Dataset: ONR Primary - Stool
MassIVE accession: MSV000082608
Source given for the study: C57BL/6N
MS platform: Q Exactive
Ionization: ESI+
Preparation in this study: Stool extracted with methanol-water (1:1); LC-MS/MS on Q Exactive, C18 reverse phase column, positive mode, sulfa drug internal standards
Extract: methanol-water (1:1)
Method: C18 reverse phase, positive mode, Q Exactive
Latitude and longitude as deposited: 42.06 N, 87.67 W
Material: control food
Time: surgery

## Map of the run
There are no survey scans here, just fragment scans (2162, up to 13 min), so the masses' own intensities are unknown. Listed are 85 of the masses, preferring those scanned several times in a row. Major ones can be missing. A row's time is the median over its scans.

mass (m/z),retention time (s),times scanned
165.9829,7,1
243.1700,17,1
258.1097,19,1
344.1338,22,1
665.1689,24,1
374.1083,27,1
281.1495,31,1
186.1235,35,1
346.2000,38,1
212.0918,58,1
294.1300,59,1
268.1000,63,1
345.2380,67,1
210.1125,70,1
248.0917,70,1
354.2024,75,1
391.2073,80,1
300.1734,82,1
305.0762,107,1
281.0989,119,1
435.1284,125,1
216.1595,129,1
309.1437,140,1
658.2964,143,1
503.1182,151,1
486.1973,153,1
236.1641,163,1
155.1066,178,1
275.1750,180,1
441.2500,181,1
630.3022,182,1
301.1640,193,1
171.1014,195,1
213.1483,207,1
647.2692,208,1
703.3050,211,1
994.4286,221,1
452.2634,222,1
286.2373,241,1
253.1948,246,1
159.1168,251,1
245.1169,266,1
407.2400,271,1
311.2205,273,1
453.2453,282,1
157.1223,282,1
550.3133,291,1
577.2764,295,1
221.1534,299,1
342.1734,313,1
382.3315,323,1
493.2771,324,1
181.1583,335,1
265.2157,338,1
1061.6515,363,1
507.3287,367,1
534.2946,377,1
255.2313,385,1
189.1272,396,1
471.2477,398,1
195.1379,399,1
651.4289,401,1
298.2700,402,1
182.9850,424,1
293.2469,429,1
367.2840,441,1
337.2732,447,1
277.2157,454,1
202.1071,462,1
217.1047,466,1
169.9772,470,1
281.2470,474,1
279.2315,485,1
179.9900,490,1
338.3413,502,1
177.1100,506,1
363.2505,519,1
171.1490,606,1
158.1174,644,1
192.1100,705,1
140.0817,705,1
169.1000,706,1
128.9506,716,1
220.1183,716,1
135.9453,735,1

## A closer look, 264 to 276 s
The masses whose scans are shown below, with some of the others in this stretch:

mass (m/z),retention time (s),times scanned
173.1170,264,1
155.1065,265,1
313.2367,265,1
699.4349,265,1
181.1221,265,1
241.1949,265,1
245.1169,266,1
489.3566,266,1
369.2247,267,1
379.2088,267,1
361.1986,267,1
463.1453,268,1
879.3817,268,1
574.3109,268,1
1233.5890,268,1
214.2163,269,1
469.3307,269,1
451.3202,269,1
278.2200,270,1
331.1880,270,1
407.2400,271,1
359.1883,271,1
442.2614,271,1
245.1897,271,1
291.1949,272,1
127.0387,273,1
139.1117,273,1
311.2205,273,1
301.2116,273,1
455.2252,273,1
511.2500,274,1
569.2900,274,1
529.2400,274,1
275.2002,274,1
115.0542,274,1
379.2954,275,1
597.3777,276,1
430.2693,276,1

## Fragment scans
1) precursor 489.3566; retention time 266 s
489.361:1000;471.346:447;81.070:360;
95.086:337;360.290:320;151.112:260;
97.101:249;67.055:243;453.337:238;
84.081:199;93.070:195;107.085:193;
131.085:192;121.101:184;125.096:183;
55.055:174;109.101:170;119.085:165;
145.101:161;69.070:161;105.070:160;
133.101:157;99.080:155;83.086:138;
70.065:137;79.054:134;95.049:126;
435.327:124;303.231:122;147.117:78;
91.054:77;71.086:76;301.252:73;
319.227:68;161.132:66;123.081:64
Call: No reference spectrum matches. No confident formula. Neutral losses: H2O to 471.346, 2 H2O to 453.337. By mass alone: 151.112 C10H15O+, 147.117 C11H15+, 145.101 C11H13+, 133.101 C10H13+, 131.085 C10H11+, 125.096 C8H13O+, 123.081 C8H11O+, 121.101 C9H13+, 119.085 C9H11+, 109.101 C8H13+, 107.085 C8H11+, 105.070 C8H9+, 99.080 C6H11O+, 97.101 C7H13+, 95.086 C7H11+, 95.049 C6H7O+, 93.070 C7H9+, 91.054 C7H7+, 84.081 C5H10N+, 83.086 C6H11+, 81.070 C6H9+, 79.054 C6H7+, 71.086 C5H11+, 70.065 C4H8N+, 69.070 C5H9+, 67.055 C5H7+, 55.055 C4H7+. Commonly read as 91.054 (benzyl or tropylium), 84.081 (lysine or pipecolate immonium), 70.065 (proline immonium), though other structures fit.

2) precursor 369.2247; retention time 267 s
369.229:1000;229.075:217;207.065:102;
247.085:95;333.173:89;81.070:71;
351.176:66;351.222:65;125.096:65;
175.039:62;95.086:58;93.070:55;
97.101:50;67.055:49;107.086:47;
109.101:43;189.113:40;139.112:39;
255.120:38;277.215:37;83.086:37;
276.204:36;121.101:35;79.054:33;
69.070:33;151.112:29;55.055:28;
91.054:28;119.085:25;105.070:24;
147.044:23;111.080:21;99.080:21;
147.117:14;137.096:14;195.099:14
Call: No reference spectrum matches. No confident formula. By mass alone: 151.112 C10H15O+, 147.117 C11H15+, 139.112 C9H15O+, 137.096 C9H13O+, 125.096 C8H13O+, 121.101 C9H13+, 119.085 C9H11+, 111.080 C7H11O+, 109.101 C8H13+, 107.086 C8H11+, 105.070 C8H9+, 99.080 C6H11O+, 97.101 C7H13+, 95.086 C7H11+, 93.070 C7H9+, 91.054 C7H7+, 83.086 C6H11+, 81.070 C6H9+, 79.054 C6H7+, 69.070 C5H9+, 67.055 C5H7+, 55.055 C4H7+.

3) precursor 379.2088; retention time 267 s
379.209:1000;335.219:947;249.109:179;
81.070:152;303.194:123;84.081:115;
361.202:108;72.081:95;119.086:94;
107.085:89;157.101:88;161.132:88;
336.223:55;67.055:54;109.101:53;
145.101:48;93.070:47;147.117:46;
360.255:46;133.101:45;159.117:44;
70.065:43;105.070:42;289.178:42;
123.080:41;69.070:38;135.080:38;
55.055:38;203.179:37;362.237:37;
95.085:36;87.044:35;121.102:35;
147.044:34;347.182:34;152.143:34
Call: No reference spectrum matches. No confident formula. Neutral losses: CO2 to 335.219. By mass alone: 161.132 C12H17+, 157.101 C12H13+, 145.101 C11H13+, 119.086 C9H11+, 109.101 C8H13+, 107.085 C8H11+, 84.081 C5H10N+, 81.070 C6H9+, 72.081 C4H10N+, 67.055 C5H7+.

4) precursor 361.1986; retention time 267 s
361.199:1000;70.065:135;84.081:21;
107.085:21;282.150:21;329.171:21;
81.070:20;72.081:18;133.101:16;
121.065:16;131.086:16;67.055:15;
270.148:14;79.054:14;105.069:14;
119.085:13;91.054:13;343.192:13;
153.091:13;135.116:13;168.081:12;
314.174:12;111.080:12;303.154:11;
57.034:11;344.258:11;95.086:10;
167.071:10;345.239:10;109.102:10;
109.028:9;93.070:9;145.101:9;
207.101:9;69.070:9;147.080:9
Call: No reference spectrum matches. No confident formula. By mass alone: 167.071 C9H11O3+, 153.091 C9H13O2+, 145.101 C11H13+, 135.116 C10H15+, 133.101 C10H13+, 131.086 C10H11+, 121.065 C8H9O+, 119.085 C9H11+, 111.080 C7H11O+, 109.102 C8H13+, 109.028 C6H5O2+, 107.085 C8H11+, 105.069 C8H9+, 95.086 C7H11+, 93.070 C7H9+, 91.054 C7H7+, 84.081 C5H10N+, 81.070 C6H9+, 79.054 C6H7+, 72.081 C4H10N+, 70.065 C4H8N+, 69.070 C5H9+, 67.055 C5H7+, 57.034 C3H5O+. Commonly read as 84.081 (lysine or pipecolate immonium), 70.065 (proline immonium), though other structures fit.

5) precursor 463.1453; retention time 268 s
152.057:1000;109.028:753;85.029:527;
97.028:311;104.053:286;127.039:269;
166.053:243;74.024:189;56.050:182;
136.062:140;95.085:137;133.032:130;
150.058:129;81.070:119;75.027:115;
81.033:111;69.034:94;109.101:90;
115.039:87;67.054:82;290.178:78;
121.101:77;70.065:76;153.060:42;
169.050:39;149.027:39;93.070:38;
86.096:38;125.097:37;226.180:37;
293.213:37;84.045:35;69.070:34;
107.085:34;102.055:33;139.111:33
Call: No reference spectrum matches. No confident formula. By mass alone: 127.039 C6H7O3+, 121.101 C9H13+, 115.039 C5H7O3+, 109.101 C8H13+, 109.028 C6H5O2+, 97.028 C5H5O2+, 95.085 C7H11+, 85.029 C4H5O2+, 81.070 C6H9+, 81.033 C5H5O+, 74.024 C2H4NO2+, 70.065 C4H8N+, 69.034 C4H5O+, 67.054 C5H7+, 56.050 C3H6N+.

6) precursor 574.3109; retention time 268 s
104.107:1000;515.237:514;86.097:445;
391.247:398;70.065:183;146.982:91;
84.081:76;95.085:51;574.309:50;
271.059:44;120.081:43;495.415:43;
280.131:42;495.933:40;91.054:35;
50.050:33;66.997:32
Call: A weak lead: LPC 18:2;O2, C26H50NO9P, [M+Na]+.
Peak formulas, by exact mass: 70.065: C4H8N+; 84.081: C5H10N+; 86.097: C5H12N+; 95.085: C7H11+; 104.107: C5H14NO+; 120.081: C8H10N+; 146.982: C2H5NaO4P+; 515.237: C23H41NaO9P+; 574.309: C26H50NNaO9P+ precursor

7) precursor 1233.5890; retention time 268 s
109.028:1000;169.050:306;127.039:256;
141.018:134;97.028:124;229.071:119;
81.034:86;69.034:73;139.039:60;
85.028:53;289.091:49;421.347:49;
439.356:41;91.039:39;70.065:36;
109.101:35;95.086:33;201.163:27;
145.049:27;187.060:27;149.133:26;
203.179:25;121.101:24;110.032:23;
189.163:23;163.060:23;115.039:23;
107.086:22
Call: Tentative composition C59H93O27+.
Peak formulas, by exact mass: 69.034: C4H5O+; 81.034: C5H5O+; 85.028: C4H5O2+; 97.028: C5H5O2+; 109.028: C6H5O2+; 127.039: C6H7O3+; 139.039: C7H7O3+; 141.018: C6H5O4+; 169.050: C8H9O4+; 229.071: C10H13O6+; 289.091: C12H17O8+; 421.347: C30H45O+; 439.356: C30H47O2+

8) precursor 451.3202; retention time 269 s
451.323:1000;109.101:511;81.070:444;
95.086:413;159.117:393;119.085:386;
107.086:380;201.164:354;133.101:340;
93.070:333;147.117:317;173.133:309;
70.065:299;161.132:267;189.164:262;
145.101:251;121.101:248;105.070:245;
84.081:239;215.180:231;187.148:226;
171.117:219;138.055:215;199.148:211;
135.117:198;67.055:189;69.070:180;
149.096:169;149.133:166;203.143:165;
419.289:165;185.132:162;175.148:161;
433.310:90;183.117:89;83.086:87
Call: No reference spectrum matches. No confident formula. Neutral losses: H2O to 433.310. By mass alone: 173.133 C13H17+, 171.117 C13H15+, 161.132 C12H17+, 159.117 C12H15+, 149.133 C11H17+, 149.096 C10H13O+, 147.117 C11H15+, 145.101 C11H13+, 138.055 C7H8NO2+, 135.117 C10H15+, 133.101 C10H13+, 121.101 C9H13+, 119.085 C9H11+, 109.101 C8H13+, 107.086 C8H11+, 105.070 C8H9+, 95.086 C7H11+, 93.070 C7H9+, 84.081 C5H10N+, 83.086 C6H11+, 81.070 C6H9+, 70.065 C4H8N+, 69.070 C5H9+, 67.055 C5H7+. Commonly read as 84.081 (lysine or pipecolate immonium), 70.065 (proline immonium), though other structures fit.

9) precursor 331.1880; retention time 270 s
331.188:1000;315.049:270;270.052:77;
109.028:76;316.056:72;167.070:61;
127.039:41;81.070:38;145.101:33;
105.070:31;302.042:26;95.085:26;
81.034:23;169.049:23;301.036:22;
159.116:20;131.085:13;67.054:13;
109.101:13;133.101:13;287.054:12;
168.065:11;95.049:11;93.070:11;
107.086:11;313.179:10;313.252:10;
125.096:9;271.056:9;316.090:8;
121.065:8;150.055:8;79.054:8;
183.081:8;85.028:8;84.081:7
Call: Composition C18H28NaO4+; not identified further. This ion alone may not settle the call.

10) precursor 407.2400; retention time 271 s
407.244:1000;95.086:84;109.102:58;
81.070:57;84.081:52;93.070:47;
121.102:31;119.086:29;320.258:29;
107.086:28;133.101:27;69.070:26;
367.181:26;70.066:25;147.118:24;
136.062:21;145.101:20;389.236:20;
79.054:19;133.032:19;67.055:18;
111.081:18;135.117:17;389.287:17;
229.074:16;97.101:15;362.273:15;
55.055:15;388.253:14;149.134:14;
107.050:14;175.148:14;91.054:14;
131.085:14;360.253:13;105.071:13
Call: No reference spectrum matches. No confident formula. By mass alone: 145.101 C11H13+, 136.062 C5H6N5+, 135.117 C10H15+, 133.101 C10H13+, 121.102 C9H13+, 111.081 C7H11O+, 109.102 C8H13+, 107.086 C8H11+, 107.050 C7H7O+, 97.101 C7H13+, 95.086 C7H11+, 93.070 C7H9+, 91.054 C7H7+, 84.081 C5H10N+, 81.070 C6H9+, 79.054 C6H7+, 70.066 C4H8N+, 69.070 C5H9+, 67.055 C5H7+, 55.055 C4H7+. Commonly read as 136.062 (protonated adenine), 91.054 (benzyl or tropylium), 84.081 (lysine or pipecolate immonium), though other structures fit.

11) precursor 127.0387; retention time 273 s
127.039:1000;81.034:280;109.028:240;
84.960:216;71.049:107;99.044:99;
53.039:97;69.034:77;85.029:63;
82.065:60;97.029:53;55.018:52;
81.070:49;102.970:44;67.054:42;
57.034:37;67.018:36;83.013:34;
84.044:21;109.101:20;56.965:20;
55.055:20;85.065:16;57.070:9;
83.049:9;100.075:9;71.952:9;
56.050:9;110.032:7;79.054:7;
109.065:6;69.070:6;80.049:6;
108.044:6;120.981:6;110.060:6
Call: Tentative composition C6H7O3+.
Peak formulas, by exact mass: 53.039: C4H5+; 55.018: C3H3O+; 55.055: C4H7+; 57.034: C3H5O+; 67.018: C4H3O+; 69.034: C4H5O+; 71.049: C4H7O+; 81.034: C5H5O+; 83.013: C4H3O2+; 85.029: C4H5O2+; 97.029: C5H5O2+; 99.044: C5H7O2+; 109.028: C6H5O2+; 127.039: C6H7O3+ precursor

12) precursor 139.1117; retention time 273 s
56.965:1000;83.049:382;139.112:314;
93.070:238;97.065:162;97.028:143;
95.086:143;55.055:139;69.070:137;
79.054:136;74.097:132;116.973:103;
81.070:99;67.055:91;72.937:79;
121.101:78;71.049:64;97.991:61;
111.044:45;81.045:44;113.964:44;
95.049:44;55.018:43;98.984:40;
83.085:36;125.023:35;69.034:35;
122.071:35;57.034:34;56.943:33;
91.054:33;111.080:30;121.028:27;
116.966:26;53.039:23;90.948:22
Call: Composition C9H15O+; not identified further.

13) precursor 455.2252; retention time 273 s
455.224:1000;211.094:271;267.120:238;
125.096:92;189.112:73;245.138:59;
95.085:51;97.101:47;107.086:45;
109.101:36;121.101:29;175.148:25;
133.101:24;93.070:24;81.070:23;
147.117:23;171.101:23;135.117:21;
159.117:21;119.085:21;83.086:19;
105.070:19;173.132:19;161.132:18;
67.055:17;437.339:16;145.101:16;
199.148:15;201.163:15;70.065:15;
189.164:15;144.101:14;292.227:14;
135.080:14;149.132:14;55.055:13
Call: Tentative composition C21H36NaO9+.
Peak formulas, by exact mass: 55.055: C4H7+; 67.055: C5H7+; 81.070: C6H9+; 83.086: C6H11+; 93.070: C7H9+; 95.085: C7H11+; 97.101: C7H13+; 105.070: C8H9+; 107.086: C8H11+; 109.101: C8H13+; 119.085: C9H11+; 121.101: C9H13+; 125.096: C8H13O+; 133.101: C10H13+; 135.080: C9H11O+; 135.117: C10H15+; 145.101: C11H13+; 147.117: C11H15+; 149.132: C11H17+; 159.117: C12H15+; 161.132: C12H17+; 171.101: C9H15O3+; 173.132: C13H17+; 175.148: C13H19+; 189.112: C9H17O4+; 189.164: C14H21+; 199.148: C15H19+; 201.163: C15H21+; 211.094: C9H16NaO4+; 245.138: C12H21O5+; 267.120: C12H20NaO5+; 455.224: C21H36NaO9+ precursor

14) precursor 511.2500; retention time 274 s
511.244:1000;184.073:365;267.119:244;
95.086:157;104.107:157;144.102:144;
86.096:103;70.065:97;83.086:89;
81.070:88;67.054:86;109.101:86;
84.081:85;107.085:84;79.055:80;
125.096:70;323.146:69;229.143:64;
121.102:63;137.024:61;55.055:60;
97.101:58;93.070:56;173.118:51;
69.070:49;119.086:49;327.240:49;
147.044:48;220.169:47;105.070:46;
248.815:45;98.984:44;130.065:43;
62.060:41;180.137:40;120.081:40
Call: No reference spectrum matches. No confident formula. By mass alone: 144.102 C7H14NO2+, 130.065 C9H8N+, 125.096 C8H13O+, 121.102 C9H13+, 120.081 C8H10N+, 119.086 C9H11+, 109.101 C8H13+, 107.085 C8H11+, 105.070 C8H9+, 104.107 C5H14NO+, 97.101 C7H13+, 95.086 C7H11+, 93.070 C7H9+, 86.096 C5H12N+, 84.081 C5H10N+, 83.086 C6H11+, 81.070 C6H9+, 79.055 C6H7+, 70.065 C4H8N+, 69.070 C5H9+, 67.054 C5H7+, 62.060 C2H8NO+, 55.055 C4H7+. Commonly read as 104.107 (choline), 84.081 (lysine or pipecolate immonium), 70.065 (proline immonium), though other structures fit.

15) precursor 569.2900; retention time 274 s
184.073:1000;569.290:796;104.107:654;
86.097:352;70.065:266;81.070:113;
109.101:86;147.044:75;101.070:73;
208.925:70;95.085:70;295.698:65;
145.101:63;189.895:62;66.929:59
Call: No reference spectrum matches. No confident formula. By mass alone: 145.101 C11H13+, 109.101 C8H13+, 104.107 C5H14NO+, 101.070 C4H9N2O+, 95.085 C7H11+, 86.097 C5H12N+, 81.070 C6H9+, 70.065 C4H8N+. Commonly read as 104.107 (choline), 70.065 (proline immonium), though other structures fit.

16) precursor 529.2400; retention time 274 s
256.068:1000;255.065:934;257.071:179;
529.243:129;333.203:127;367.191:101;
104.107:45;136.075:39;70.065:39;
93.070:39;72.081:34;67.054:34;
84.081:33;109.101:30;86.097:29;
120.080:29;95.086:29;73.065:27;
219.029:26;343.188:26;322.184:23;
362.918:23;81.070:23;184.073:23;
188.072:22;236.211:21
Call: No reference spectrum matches. No confident formula.

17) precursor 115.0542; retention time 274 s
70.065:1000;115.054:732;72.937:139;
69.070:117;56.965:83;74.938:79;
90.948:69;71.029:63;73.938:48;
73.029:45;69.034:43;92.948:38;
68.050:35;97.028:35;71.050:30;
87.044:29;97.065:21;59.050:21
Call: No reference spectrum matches. No confident formula.

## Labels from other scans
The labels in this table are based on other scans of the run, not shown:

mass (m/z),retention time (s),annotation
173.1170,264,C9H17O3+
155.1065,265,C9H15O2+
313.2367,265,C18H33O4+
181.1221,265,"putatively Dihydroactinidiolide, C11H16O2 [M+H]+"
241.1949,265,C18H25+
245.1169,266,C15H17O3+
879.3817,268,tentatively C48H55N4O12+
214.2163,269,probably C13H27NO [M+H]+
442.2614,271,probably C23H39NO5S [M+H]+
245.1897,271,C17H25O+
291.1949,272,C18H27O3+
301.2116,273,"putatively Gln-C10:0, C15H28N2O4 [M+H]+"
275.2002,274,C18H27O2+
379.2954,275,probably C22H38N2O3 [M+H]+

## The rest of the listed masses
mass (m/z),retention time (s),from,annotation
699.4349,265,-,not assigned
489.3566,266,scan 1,not assigned
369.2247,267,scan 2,not assigned
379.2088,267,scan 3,not assigned
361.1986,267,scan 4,not assigned
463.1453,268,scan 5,not assigned
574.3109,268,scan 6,"tentatively LPC 18:2;O2, C26H50NO9P [M+Na]+"
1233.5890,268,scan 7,tentatively C59H93O27+
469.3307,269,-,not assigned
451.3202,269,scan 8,not assigned
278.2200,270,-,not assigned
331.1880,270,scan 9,probably C18H28NaO4+
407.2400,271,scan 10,not assigned
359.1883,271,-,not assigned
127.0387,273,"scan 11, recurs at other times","tentatively C6H7O3+ (perhaps background, or a peak's tail)"
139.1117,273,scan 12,probably C9H15O+
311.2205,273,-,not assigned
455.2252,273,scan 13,tentatively C21H36NaO9+
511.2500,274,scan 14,not assigned
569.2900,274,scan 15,not assigned
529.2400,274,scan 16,not assigned
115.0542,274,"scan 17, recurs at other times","not assigned (perhaps background, or a peak's tail)"
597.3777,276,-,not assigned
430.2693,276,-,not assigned